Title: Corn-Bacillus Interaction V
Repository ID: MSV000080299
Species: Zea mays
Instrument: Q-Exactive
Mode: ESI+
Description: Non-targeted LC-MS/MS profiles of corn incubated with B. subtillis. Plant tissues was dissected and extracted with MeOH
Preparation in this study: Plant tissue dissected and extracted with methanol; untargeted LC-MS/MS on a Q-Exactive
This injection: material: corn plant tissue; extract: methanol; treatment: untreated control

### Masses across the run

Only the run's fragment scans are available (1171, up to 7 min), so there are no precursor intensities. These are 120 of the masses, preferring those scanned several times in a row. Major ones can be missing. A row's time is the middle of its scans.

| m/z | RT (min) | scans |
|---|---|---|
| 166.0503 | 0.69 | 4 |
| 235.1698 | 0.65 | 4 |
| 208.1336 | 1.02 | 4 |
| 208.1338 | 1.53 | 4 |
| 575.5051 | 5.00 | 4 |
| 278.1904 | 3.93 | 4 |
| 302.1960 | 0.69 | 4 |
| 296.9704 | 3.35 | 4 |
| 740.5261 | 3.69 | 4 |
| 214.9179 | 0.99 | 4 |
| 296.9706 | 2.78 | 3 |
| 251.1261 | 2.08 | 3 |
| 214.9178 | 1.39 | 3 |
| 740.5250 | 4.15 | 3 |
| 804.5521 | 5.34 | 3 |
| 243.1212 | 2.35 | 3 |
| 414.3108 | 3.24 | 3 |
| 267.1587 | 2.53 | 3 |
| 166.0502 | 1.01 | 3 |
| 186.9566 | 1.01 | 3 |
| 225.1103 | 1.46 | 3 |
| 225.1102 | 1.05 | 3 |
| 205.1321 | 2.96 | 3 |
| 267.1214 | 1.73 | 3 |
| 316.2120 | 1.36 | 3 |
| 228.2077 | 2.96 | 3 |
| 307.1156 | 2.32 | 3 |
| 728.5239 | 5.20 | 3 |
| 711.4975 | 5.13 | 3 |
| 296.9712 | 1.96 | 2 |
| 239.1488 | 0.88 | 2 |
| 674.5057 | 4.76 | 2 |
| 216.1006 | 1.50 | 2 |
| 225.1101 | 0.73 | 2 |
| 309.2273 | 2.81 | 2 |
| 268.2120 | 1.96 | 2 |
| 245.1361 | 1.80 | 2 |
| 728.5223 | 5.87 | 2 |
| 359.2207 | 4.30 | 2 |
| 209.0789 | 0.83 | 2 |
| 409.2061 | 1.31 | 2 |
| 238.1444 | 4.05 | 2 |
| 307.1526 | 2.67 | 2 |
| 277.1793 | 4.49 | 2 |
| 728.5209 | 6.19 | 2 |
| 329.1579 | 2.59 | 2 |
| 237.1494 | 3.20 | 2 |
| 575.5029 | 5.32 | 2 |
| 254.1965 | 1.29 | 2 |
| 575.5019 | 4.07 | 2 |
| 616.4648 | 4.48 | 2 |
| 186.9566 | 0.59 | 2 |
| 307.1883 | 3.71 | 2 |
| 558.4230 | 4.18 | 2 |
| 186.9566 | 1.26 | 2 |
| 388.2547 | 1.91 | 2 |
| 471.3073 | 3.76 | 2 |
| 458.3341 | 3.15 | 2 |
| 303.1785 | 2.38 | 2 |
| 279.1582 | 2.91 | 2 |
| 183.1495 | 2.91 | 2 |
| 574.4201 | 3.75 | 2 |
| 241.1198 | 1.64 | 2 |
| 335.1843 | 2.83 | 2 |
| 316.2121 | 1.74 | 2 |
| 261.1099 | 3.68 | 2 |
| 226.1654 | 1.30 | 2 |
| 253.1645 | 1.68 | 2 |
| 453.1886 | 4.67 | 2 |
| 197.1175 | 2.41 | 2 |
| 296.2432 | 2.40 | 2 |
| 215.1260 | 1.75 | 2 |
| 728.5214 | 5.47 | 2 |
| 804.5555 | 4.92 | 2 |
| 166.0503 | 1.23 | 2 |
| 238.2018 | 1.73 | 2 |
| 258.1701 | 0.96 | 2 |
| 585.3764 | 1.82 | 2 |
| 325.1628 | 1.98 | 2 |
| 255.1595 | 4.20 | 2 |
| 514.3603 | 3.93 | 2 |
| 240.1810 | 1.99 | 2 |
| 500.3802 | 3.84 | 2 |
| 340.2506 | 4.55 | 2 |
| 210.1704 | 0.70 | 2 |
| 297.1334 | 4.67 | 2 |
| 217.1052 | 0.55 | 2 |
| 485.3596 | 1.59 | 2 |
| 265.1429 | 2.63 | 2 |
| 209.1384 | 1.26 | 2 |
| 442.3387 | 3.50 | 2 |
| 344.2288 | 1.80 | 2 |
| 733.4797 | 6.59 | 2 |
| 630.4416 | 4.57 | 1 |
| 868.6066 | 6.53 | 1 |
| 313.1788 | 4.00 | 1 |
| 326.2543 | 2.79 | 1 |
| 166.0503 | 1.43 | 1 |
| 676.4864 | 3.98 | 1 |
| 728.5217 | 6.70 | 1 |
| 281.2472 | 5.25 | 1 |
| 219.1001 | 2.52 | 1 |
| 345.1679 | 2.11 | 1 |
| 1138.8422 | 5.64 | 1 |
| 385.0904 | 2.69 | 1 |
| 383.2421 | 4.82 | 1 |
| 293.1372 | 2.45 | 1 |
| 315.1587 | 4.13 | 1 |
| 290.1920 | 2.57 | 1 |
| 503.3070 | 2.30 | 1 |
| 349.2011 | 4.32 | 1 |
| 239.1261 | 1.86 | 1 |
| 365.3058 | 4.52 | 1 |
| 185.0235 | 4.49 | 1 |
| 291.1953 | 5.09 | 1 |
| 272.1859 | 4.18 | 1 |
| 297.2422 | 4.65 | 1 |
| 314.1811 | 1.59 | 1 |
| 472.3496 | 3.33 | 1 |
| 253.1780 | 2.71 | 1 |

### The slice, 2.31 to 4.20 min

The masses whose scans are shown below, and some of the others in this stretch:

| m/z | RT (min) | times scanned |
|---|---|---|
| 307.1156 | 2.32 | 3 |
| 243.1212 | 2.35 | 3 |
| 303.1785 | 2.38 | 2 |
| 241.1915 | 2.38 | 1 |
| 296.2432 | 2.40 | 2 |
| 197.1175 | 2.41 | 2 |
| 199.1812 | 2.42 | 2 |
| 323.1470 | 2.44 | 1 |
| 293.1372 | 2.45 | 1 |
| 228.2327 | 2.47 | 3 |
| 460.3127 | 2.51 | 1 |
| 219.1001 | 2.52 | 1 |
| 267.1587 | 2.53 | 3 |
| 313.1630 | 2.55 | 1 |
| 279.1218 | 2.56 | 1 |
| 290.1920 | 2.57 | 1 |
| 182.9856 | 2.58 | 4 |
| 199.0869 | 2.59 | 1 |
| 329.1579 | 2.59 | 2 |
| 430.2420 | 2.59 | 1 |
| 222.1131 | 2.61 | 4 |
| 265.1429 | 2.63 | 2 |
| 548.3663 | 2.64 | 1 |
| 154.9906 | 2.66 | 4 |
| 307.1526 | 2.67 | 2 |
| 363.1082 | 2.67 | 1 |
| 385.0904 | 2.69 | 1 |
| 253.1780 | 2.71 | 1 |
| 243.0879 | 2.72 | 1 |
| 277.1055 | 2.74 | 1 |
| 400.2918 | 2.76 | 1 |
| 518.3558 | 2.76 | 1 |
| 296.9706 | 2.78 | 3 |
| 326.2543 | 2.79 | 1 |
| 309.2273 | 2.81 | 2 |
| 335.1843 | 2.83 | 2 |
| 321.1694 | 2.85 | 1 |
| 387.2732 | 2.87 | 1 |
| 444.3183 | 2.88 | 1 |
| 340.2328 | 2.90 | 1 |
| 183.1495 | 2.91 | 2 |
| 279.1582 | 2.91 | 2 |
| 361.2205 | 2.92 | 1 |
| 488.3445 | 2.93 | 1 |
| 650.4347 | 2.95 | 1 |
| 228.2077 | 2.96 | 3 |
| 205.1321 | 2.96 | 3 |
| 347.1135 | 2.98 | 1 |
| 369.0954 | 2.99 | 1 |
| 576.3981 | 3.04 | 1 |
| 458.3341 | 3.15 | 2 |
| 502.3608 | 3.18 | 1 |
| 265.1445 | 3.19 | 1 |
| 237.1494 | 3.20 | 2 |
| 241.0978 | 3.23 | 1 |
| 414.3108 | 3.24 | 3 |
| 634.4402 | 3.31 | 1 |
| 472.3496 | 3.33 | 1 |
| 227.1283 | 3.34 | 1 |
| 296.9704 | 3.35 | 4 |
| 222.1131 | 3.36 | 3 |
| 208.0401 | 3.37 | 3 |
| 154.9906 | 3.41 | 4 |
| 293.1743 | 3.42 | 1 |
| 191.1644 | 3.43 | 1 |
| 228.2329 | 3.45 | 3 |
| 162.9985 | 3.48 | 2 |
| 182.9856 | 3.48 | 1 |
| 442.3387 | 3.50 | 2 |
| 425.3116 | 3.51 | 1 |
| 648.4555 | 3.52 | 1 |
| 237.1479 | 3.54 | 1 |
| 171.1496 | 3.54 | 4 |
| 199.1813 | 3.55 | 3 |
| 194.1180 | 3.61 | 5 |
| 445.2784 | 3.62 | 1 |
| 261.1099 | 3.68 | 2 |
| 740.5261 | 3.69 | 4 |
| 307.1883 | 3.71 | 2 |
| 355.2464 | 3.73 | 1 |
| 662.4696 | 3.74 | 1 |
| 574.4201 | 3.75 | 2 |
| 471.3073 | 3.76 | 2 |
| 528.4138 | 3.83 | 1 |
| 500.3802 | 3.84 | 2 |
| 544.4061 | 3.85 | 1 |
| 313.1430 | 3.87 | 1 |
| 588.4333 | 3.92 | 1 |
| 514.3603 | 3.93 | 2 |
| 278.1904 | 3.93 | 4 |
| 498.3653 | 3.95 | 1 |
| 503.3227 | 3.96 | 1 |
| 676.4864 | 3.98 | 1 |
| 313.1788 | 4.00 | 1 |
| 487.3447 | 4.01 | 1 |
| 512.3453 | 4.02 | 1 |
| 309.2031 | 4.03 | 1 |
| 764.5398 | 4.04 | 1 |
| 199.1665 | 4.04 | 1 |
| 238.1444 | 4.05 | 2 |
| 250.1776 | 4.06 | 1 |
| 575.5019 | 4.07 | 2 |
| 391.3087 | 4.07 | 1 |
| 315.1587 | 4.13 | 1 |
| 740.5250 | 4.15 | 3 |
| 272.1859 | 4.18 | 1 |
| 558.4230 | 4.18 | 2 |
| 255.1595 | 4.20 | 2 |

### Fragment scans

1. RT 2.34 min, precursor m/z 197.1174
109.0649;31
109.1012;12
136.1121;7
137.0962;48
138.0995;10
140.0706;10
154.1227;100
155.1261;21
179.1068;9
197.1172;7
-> C11H17O3+; most likely C11H16O3 as [M+H]+. No structure assigned. Some main peaks are unassigned, so the spectrum may be mixed.

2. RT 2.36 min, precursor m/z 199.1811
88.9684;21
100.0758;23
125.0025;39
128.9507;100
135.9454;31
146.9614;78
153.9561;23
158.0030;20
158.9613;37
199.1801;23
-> Best ion formula, uncertain: C11H23N2O+. This spectrum alone may not be enough to confirm it. Some main peaks are unassigned, so the spectrum may be mixed.

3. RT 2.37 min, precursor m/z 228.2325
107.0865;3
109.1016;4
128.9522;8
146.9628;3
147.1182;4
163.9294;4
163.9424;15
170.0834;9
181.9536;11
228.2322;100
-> Best ion formula, uncertain: C14H30NO+. This scan alone may not settle the call.

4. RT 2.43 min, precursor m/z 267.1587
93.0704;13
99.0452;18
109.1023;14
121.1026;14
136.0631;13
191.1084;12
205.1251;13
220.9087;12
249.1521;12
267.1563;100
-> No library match. No formula scored well. Low-mass fragments fit 93.0704 C7H9+.

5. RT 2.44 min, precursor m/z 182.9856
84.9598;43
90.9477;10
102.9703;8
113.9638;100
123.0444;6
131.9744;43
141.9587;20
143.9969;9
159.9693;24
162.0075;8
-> Likely inorganic or metal-containing ion.

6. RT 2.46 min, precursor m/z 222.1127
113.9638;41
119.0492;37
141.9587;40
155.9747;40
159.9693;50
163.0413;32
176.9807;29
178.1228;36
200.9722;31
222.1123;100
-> The ion is C12H16NO3+. This scan alone may not settle the call. Some main peaks are unassigned, so the spectrum may be mixed.

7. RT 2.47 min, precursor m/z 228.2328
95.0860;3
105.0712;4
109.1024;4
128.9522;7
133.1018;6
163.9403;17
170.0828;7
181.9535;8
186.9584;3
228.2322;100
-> Best ion formula, uncertain: C14H30NO+.

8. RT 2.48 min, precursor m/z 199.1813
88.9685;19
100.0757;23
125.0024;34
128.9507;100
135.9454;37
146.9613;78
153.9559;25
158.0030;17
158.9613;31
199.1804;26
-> Best ion formula, uncertain: C11H23N2O+. This spectrum alone may not be enough to confirm it. Some main peaks are unassigned, so the spectrum may be mixed.

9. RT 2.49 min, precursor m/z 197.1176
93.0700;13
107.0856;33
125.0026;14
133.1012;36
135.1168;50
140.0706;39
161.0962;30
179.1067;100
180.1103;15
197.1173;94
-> Likely Loliolide, CC1(C)CC(O)CC2(C)OC(=O)C=C12 (C11H16O3, [M+H]+). Class: Benzofurans.
Candidates for C11H16O3 [M+H]+, with the chance of each:
- Loliolide, CC1(C)CC(O)CC2(C)OC(=O)C=C12, p=0.81
- something else, p=0.19

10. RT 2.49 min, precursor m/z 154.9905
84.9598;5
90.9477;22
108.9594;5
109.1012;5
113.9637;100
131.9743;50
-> Likely inorganic or metal-containing ion.

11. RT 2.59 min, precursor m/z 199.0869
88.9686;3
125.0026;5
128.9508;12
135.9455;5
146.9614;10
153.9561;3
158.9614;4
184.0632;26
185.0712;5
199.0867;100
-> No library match. No formula scored well.

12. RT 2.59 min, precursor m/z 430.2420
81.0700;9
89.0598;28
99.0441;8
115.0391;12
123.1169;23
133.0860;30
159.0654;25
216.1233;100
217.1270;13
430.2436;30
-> [M+H]+ of C21H35NO8; best candidate, uncertain: COC(=O)CCC(=O)OCCN1C(C)(C)CC(OC(=O)CCC(=O)OC)CC1(C)C.
Candidates for C21H35NO8 [M+H]+, with the chance of each:
- COC(=O)CCC(=O)OCCN1C(C)(C)CC(OC(=O)CCC(=O)OC)CC1(C)C, p=0.65
- something else, p=0.35

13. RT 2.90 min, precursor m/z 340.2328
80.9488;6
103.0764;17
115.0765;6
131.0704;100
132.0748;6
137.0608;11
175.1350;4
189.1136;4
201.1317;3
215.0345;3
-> C15H34NO7+; most likely C15H30O7 as [M+NH4]+. No structure assigned. This ion alone may not settle the call.

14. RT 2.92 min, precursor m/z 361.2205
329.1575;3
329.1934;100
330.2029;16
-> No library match. Ranked ion formulas (unconfirmed): C22H33O2S+, score 0.29. Mass differences fit CH4O to 329.1934.

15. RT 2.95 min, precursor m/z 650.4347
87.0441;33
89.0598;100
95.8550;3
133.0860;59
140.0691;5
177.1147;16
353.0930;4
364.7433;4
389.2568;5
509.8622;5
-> C29H64NO14+; most likely C29H60O14 as [M+NH4]+. No structure assigned. Class: Organooxygen compounds.

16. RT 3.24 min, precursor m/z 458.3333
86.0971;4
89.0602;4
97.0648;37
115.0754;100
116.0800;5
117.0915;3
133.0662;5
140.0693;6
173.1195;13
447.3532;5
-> C21H48NO9+; most likely C21H44O9 as [M+NH4]+. No structure assigned. Class: Organooxygen compounds. This scan alone may not settle the call.
Candidates for C21H44O9 [M+NH4]+, with the chance of each:
- CC(CO)OCC(C)OCC(C)OCC(C)OCC(C)OCCOCCOCCO (in silico), p=0.07
- CC(O)COC(C)COC(C)COC(C)COC(C)COCCOCCOCCO (in silico), p=0.03
- something else, p=0.90

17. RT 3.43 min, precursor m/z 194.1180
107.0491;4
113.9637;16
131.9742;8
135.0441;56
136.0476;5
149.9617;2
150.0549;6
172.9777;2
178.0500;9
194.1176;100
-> Peaks explained: 150.0549 C8H8NO2+, 135.0441 C8H7O2+, 107.0491 C7H7O+. C11H16NO2+; most likely C11H15NO2 as [M+H]+. No structure assigned.

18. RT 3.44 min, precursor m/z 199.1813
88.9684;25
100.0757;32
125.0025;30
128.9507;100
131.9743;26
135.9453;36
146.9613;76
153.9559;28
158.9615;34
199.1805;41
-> Best ion formula, uncertain: C11H23N2O+. This spectrum alone may not be enough to confirm it. Some main peaks are unassigned, so the spectrum may be mixed.

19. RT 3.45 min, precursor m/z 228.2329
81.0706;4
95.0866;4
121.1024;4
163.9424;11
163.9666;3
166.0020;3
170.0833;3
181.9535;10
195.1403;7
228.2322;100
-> Best ion formula, uncertain: C14H30NO+. This scan alone may not settle the call.

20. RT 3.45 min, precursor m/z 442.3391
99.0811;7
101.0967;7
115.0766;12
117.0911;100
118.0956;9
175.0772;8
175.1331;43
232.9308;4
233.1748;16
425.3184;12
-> [M+NH4]+ of C21H44O8; a weak lead is PPG (7), CC(O)COC(C)COC(C)COC(C)COC(C)COC(C)COC(C)CO or something close to it. This ion alone may not settle the call.

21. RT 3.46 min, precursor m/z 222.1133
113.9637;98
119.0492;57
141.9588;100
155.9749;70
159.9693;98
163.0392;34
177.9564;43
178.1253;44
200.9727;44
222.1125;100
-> The ion is C12H16NO3+. This scan alone may not settle the call. Some main peaks are unassigned, so the spectrum may be mixed.

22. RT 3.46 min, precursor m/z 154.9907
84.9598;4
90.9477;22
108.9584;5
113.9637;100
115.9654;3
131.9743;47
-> Likely inorganic or metal-containing ion.

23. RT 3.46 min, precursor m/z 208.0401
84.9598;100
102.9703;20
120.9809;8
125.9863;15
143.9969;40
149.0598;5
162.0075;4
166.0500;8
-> Likely calcium adduct ion: CaC7H10N3O2+.

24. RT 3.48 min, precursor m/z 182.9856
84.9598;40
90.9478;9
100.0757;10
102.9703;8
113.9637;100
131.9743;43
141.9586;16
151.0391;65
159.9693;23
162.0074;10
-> Likely inorganic or metal-containing ion.

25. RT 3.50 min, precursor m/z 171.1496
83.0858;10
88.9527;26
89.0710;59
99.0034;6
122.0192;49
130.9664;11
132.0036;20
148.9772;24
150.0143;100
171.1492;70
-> Best ion formula, uncertain: C9H19N2O+. This spectrum alone may not be enough to confirm it. Some main peaks are unassigned, so the spectrum may be mixed.

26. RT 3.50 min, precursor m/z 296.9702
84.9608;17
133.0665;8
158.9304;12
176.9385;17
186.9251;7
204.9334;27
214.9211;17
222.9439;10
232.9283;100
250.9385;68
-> Likely inorganic or metal-containing ion.

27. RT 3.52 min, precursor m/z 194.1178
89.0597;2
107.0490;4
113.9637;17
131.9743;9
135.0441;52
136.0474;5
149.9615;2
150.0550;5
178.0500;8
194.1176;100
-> C11H16NO2+; most likely C11H15NO2 as [M+H]+. No structure assigned.

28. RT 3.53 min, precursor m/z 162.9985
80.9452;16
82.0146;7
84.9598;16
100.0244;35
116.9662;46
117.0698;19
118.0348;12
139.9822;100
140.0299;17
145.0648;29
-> Likely inorganic or metal-containing ion. This scan alone may not settle the call.

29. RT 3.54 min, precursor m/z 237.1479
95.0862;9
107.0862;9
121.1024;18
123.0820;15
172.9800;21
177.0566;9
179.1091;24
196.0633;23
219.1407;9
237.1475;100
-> The ion is C14H21O3+. This scan alone may not settle the call.

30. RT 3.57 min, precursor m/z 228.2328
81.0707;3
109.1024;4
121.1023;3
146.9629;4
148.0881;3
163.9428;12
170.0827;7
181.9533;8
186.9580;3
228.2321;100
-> Likely inorganic or metal-containing ion.

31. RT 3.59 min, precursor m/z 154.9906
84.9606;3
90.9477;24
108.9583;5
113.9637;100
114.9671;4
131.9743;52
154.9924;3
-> Likely inorganic or metal-containing ion.

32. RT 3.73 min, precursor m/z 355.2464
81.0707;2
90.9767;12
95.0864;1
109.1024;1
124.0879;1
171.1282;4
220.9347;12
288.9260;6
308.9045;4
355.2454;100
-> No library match. No formula scored well. Low-mass fragments fit 95.0864 C7H11+, 81.0707 C6H9+.

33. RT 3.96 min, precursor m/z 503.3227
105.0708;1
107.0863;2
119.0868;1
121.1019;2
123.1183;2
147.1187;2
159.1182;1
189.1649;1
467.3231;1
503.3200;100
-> Best ion formula, uncertain: C24H48NaO9+. This ion alone may not settle the call.

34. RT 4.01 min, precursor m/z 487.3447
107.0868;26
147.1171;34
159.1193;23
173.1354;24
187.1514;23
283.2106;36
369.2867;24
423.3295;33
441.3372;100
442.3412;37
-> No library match. No formula scored well. Mass differences fit CH2O2 to 441.3372, CH2O2 + H2O to 423.3295. Low-mass fragments fit 147.1171 C11H15+.

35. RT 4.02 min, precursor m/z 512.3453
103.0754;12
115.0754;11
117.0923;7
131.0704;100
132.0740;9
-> Assigned ions: 131.0704 C6H11O3+, 115.0754 C6H11O2+, 103.0754 C5H11O2+. Best ion formula, uncertain: C24H50NO10+.

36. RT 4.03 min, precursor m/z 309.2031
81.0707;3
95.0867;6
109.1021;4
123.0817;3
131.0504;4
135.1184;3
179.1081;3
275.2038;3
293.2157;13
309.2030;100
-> Best ion formula, uncertain: C13H29N2O6+. This ion alone may not settle the call.

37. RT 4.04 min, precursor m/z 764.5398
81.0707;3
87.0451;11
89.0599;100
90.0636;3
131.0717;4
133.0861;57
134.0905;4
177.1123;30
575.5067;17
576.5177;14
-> Best ion formula, uncertain: C36H78NO15+. Class: Organooxygen compounds.
Candidates for C36H74O15 [M+NH4]+, with the chance of each:
- CCCCCCCCOCCOCCOCCOCCOCCOCCOCCOCCOCCOCCOCCOCCOCCOCCO, p=0.43
- something else, p=0.57

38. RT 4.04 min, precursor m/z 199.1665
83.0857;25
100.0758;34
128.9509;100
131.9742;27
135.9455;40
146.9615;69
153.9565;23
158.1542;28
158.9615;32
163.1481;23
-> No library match. No formula scored well. Low-mass fragments fit 158.1542 C9H20NO+.

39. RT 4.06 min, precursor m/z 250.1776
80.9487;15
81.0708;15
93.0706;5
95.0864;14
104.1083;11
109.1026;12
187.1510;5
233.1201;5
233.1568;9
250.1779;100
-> The ion is C13H25NNaO2+. This ion alone may not settle the call.

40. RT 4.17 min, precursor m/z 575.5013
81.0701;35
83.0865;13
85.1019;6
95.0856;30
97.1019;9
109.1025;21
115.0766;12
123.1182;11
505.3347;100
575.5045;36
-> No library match. No formula scored well. Low-mass fragments fit 97.1019 C7H13+, 95.0856 C7H11+, 85.1019 C6H13+, 81.0701 C6H9+.

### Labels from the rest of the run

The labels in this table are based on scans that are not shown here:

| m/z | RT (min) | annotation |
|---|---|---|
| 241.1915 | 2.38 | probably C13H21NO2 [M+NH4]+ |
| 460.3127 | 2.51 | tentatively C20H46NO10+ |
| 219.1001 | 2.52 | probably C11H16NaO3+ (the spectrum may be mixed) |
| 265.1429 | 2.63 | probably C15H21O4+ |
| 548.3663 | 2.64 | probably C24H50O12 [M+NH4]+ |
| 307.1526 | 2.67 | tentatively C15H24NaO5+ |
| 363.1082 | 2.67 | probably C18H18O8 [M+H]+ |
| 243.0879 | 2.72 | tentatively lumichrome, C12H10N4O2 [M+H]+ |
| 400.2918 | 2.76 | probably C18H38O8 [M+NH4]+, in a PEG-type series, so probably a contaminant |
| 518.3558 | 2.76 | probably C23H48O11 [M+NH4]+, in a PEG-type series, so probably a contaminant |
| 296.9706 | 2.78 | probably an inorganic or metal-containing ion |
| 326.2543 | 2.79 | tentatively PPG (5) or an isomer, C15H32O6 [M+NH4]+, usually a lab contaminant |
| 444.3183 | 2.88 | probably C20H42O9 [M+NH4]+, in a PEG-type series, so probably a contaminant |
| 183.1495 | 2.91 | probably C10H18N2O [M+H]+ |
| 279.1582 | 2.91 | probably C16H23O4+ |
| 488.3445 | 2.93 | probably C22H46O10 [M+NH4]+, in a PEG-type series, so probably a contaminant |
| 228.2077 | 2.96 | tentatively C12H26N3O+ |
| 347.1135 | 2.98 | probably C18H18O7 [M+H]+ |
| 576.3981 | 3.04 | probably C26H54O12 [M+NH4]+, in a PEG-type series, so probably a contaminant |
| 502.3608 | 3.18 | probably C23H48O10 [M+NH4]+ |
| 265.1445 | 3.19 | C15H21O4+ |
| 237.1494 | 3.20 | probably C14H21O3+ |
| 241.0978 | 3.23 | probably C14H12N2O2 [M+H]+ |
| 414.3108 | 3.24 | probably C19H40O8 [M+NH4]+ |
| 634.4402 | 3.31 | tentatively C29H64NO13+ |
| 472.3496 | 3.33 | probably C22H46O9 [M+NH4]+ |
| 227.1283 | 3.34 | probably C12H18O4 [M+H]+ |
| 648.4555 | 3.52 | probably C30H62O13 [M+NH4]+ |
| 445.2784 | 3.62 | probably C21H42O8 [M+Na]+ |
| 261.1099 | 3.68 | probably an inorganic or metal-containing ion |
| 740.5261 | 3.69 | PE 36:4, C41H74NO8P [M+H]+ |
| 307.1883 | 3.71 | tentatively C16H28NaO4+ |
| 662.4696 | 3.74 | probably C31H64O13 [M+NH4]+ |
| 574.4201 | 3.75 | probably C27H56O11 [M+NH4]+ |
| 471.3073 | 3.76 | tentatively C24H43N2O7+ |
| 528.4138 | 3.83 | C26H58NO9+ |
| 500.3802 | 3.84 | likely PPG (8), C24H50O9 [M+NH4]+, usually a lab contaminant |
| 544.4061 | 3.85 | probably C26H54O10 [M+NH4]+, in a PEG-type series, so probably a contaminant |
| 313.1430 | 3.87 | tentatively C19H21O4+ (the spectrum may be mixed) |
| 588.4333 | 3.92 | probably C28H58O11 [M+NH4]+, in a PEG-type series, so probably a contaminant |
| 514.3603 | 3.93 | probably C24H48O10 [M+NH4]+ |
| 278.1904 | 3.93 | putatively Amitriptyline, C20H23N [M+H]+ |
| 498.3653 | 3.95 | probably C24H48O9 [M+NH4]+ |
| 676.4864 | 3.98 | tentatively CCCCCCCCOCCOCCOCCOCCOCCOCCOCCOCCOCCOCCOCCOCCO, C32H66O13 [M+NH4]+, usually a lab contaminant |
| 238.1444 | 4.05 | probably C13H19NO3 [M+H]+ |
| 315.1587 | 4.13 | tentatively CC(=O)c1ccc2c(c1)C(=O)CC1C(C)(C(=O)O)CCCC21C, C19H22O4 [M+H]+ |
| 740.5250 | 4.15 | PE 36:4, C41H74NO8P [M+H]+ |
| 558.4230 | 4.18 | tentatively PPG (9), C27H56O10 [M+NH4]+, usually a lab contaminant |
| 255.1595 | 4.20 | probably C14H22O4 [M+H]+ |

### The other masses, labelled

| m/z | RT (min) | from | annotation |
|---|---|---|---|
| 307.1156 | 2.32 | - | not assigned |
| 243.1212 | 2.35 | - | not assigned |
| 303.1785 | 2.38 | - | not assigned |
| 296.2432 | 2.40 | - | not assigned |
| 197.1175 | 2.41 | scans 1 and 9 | likely Loliolide, C11H16O3 [M+H]+ |
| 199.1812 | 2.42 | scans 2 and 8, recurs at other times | tentatively C11H23N2O+ (the spectrum may be mixed) (perhaps background, or a peak's tail) |
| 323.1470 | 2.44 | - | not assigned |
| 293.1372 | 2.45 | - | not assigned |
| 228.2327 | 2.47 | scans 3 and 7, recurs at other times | tentatively C14H30NO+ (perhaps background, or a peak's tail) |
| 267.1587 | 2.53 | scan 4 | not assigned |
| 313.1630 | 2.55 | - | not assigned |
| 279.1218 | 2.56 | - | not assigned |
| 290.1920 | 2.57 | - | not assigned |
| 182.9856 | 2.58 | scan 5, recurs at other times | probably an inorganic or metal-containing ion (perhaps background, or a peak's tail) |
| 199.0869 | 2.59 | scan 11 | not assigned |
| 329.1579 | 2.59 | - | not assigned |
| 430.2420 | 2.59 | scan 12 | tentatively COC(=O)CCC(=O)OCCN1C(C)(C)CC(OC(=O)CCC(=O)OC)CC1(C)C, C21H35NO8 [M+H]+, usually a lab contaminant |
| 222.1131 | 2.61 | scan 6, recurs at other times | probably C12H16NO3+ (the spectrum may be mixed) (perhaps background, or a peak's tail) |
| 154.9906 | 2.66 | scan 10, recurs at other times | probably an inorganic or metal-containing ion (perhaps background, or a peak's tail) |
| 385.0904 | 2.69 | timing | probably [M+Na]+ of the molecule that gives 363.1082 (C18H18O8) |
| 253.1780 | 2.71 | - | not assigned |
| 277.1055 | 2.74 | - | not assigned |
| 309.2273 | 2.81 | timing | probably [M+H]+ of the molecule that gives 326.2543 (tentatively PPG (5) or an isomer), usually a lab contaminant |
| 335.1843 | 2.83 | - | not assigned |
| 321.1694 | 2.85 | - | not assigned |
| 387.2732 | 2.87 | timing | probably [2M+Na]+ of the molecule that gives 183.1495 (C10H18N2O) |
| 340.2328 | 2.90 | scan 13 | probably C15H30O7 [M+NH4]+ |
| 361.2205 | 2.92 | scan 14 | not assigned |
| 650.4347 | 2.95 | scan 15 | probably C29H60O14 [M+NH4]+, in a PEG-type series, so probably a contaminant |
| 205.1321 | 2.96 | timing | probably [M+Na]+ of the molecule that gives 183.1495 (C10H18N2O) |
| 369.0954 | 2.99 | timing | probably [M+Na]+ of the molecule that gives 347.1135 (C18H18O7) |
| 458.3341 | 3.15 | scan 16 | probably C21H44O9 [M+NH4]+ |
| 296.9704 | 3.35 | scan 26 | probably an inorganic or metal-containing ion |
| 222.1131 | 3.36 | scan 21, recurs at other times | probably C12H16NO3+ (the spectrum may be mixed) (perhaps background, or a peak's tail) |
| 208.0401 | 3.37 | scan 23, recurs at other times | probably a calcium adduct ion (perhaps background, or a peak's tail) |
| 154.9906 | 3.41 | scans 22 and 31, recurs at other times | probably an inorganic or metal-containing ion (perhaps background, or a peak's tail) |
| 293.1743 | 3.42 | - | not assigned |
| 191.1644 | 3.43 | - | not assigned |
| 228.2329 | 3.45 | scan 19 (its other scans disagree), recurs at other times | tentatively C14H30NO+ (perhaps background, or a peak's tail) |
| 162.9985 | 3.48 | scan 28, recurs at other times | probably an inorganic or metal-containing ion (perhaps background, or a peak's tail) |
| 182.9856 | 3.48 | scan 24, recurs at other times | probably an inorganic or metal-containing ion (perhaps background, or a peak's tail) |
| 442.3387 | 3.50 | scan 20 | tentatively PPG (7) or an isomer, C21H44O8 [M+NH4]+, usually a lab contaminant |
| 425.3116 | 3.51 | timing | probably [M+H]+ of the molecule that gives 442.3387 (tentatively PPG (7) or an isomer), usually a lab contaminant |
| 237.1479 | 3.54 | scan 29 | probably C14H21O3+ |
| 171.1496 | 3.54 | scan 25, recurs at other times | tentatively C9H19N2O+ (the spectrum may be mixed) (perhaps background, or a peak's tail) |
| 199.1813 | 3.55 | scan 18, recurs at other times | tentatively C11H23N2O+ (the spectrum may be mixed) (perhaps background, or a peak's tail) |
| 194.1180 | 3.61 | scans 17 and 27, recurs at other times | probably C11H15NO2 [M+H]+ (perhaps background, or a peak's tail) |
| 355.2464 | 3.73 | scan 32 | not assigned |
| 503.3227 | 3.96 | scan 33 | tentatively C24H48NaO9+ |
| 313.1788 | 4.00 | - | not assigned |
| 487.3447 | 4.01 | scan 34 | not assigned |
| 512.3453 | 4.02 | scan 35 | tentatively C24H50NO10+ |
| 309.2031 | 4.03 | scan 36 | tentatively C13H29N2O6+ |
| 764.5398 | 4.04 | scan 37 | tentatively C36H78NO15+ |
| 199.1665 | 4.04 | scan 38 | not assigned |
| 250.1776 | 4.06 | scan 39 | probably C13H25NNaO2+ |
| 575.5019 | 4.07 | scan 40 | not assigned |
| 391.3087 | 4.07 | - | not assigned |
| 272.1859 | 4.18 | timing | probably [M+NH4]+ of the molecule that gives 255.1595 (C14H22O4) |

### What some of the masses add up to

- At 2.67 min, 2 masses probably come from one molecule, C18H18O8: 363.1082 [M+H]+ and 385.0904 [M+Na]+.
- At 2.79 min, 2 masses probably come from one molecule, tentatively PPG (5) or an isomer (C15H32O6), usually a lab contaminant: 326.2543 [M+NH4]+ and 309.2273 [M+H]+.
- At 2.91 min, 3 masses probably come from one molecule, C10H18N2O: 183.1495 [M+H]+, 205.1321 [M+Na]+ and 387.2732 [2M+Na]+.
- At 2.98 min, 2 masses probably come from one molecule, C18H18O7: 347.1135 [M+H]+ and 369.0954 [M+Na]+.
- At 3.50 min, 2 masses probably come from one molecule, tentatively PPG (7) or an isomer (C21H44O8), usually a lab contaminant: 442.3387 [M+NH4]+ and 425.3116 [M+H]+.
- At 4.20 min, 2 masses probably come from one molecule, C14H22O4: 255.1595 [M+H]+ and 272.1859 [M+NH4]+.